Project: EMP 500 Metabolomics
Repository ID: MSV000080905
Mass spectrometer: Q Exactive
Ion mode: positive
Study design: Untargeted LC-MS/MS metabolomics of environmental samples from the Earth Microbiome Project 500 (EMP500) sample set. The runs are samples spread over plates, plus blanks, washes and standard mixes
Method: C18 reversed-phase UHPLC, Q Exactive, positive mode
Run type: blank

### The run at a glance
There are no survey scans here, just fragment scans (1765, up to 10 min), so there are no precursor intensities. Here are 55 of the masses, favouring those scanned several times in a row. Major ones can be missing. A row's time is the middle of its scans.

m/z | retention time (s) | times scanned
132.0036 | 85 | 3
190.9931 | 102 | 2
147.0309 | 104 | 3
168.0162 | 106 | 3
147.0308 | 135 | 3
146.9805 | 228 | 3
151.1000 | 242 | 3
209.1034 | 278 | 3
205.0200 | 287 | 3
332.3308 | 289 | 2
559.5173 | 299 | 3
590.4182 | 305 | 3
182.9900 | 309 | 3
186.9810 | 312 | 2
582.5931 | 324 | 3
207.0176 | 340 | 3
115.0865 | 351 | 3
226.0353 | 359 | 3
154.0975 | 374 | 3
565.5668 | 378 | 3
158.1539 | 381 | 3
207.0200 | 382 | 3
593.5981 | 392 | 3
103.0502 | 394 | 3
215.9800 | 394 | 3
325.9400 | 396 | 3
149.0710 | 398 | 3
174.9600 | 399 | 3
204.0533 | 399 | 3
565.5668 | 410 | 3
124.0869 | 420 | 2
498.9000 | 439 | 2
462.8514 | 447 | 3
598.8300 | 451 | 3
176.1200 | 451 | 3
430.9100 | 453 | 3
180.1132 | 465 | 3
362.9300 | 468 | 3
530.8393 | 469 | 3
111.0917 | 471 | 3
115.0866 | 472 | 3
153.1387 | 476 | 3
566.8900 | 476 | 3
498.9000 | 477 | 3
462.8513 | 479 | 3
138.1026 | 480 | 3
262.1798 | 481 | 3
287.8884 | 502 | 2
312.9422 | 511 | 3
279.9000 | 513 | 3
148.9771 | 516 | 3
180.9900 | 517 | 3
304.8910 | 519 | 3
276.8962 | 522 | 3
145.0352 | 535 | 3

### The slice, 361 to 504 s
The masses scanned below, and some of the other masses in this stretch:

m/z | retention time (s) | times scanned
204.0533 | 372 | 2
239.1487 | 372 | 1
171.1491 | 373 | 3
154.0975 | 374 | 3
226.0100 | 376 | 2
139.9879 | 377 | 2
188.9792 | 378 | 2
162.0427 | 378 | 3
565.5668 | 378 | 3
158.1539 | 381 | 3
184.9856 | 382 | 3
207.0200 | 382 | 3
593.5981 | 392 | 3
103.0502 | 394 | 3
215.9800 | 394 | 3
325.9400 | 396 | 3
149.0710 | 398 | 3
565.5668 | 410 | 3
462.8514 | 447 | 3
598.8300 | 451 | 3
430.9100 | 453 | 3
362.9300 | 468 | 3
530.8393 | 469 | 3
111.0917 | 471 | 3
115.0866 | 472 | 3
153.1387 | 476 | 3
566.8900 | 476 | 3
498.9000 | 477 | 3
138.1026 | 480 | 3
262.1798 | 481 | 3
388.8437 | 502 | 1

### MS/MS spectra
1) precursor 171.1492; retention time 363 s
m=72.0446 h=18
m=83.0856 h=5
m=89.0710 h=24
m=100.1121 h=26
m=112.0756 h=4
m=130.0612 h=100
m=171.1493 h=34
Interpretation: Ion C9H19N2O+, likely [M+H]+ of C9H18N2O; structure open.

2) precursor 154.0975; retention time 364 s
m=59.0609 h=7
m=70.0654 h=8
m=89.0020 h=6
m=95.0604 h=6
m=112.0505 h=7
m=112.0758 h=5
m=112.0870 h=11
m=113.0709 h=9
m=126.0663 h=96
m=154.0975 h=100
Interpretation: Ion C7H12N3O+, likely [M+H]+ of C7H11N3O; structure open. (p = 0.83).
Ranked candidates for C7H11N3O [M+H]+: 0.22 N-Acetylhistamine, CC(=O)NCCc1c[nH]cn1 | 0.78 other
Annotated peaks: m/z 59.0609 C2H7N2+ | m/z 70.0654 C4H8N+ | m/z 95.0604 C5H7N2+ | m/z 112.0505 C4H6N3O+ | m/z 112.0758 C6H10NO+ | m/z 112.0870 C5H10N3+ | m/z 113.0709 C5H9N2O+ | m/z 126.0663 C5H8N3O+ | m/z 154.0975 precursor

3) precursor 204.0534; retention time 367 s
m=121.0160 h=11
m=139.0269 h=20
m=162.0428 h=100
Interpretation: Ion C8H11KN3O+, likely [M+K]+ of C8H11N3O; structure open. (p = 0.86). Likely class: Organonitrogen compounds. Another ion of the same compound would help confirm this.
Annotated peaks: m/z 121.0160 C4H6KN2+ | m/z 139.0269 C4H8KN2O+ | m/z 162.0428 C6H9KN3+

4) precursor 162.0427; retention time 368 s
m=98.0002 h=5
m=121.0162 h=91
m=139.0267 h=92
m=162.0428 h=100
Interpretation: The ion is C6H9KN3+. Another ion of the same compound would help confirm this.

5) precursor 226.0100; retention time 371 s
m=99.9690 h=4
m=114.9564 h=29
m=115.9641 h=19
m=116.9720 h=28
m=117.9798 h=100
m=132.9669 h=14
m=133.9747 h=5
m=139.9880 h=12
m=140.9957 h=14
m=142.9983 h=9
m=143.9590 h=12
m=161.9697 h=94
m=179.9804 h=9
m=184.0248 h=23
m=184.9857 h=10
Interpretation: Likely inorganic or metal-containing ion. (p = 0.80)

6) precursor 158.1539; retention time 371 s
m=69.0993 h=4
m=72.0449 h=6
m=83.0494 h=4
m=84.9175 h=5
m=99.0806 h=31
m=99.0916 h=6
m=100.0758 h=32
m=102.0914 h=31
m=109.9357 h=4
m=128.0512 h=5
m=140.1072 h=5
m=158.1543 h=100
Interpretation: Ion C9H20NO+, likely [M+H]+ of C9H19NO; structure open. (p = 0.88).
Ranked candidates for C9H19NO [M+H]+: 0.06 N-tert-butyl-N-methylbutanamide, CCCC(=O)N(C)C(C)(C)C | 0.04 N-butyl-N,2-dimethylpropanamide, CCCCN(C)C(=O)C(C)C | 0.04 N,N-dibutylformamide, CCCCN(C=O)CCCC | 0.86 other
Annotated peaks: m/z 72.0449 C3H6NO+ | m/z 83.0494 C5H7O+ | m/z 99.0806 C6H11O+ | m/z 100.0758 C5H10NO+ | m/z 102.0914 C5H12NO+ | m/z 158.1543 precursor

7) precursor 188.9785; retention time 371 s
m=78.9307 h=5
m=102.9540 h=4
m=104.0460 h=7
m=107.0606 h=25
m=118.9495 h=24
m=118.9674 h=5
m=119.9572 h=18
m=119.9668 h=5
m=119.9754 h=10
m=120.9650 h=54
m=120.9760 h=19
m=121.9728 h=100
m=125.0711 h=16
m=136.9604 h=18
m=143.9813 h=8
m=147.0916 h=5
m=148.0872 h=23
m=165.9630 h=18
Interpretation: Likely inorganic or metal-containing ion. (p = 0.80)

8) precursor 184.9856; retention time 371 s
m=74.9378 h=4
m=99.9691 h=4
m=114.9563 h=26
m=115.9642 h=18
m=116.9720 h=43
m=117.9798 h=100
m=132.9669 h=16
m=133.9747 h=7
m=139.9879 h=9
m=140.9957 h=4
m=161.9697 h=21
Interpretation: Likely inorganic or metal-containing ion. (p = 0.80)

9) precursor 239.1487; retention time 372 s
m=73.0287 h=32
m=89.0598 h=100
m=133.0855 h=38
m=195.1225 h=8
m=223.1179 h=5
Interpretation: Likely pentaethylene glycol, OCCOCCOCCOCCOCCO (C10H22O6, [M+H]+). (p = 0.88). Likely class: Organooxygen compounds.
Ranked candidates for C10H22O6 [M+H]+: 0.88 pentaethylene glycol, OCCOCCOCCOCCOCCO | 0.12 other
Annotated peaks: m/z 73.0287 C3H5O2+ | m/z 89.0598 C4H9O2+ | m/z 133.0855 C6H13O3+ | m/z 195.1225 C8H19O5+ | m/z 223.1179 C9H19O6+

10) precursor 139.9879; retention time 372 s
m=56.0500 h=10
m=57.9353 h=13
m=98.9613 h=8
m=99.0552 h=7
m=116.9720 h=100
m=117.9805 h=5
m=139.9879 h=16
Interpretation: No confident formula. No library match.

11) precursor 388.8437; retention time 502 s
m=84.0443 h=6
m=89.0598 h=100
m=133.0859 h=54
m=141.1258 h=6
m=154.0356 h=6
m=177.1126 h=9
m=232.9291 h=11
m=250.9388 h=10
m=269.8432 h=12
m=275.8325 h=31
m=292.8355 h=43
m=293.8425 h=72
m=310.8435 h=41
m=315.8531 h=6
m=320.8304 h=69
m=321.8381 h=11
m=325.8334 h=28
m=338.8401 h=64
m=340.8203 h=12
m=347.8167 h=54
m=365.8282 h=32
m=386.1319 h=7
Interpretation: Likely inorganic or metal-containing ion. (p = 0.80)

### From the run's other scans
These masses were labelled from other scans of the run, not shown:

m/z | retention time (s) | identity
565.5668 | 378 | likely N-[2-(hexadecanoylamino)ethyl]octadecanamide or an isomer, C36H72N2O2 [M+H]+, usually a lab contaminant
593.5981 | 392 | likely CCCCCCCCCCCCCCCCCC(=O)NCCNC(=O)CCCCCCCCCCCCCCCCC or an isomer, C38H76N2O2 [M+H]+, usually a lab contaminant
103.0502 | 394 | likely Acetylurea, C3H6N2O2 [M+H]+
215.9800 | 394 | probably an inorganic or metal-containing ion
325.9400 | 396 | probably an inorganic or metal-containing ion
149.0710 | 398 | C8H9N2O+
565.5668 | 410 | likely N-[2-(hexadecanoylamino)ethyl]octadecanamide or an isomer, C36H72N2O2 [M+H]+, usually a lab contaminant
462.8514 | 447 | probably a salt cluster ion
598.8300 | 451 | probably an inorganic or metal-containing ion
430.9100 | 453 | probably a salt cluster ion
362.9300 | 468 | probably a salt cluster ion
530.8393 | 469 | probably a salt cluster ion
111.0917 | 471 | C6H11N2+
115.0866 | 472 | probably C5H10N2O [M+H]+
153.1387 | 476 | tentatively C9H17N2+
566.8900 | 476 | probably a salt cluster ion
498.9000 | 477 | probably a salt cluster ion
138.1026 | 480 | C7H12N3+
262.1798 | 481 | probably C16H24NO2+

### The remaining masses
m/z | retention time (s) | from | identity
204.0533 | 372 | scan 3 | probably C8H11N3O [M+K]+
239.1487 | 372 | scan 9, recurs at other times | likely pentaethylene glycol, C10H22O6 [M+H]+, usually a lab contaminant (perhaps background, or a peak's tail)
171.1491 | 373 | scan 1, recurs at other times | probably C9H18N2O [M+H]+ (perhaps background, or a peak's tail)
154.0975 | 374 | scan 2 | probably C7H11N3O [M+H]+
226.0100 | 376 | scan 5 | probably an inorganic or metal-containing ion
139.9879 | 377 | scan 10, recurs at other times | unknown (perhaps background, or a peak's tail)
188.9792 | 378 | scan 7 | probably an inorganic or metal-containing ion
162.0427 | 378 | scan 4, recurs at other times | probably C6H9KN3+ (perhaps background, or a peak's tail)
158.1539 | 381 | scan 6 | probably C9H19NO [M+H]+
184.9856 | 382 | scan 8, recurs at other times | probably an inorganic or metal-containing ion (perhaps background, or a peak's tail)
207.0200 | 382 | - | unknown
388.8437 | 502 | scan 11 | probably an inorganic or metal-containing ion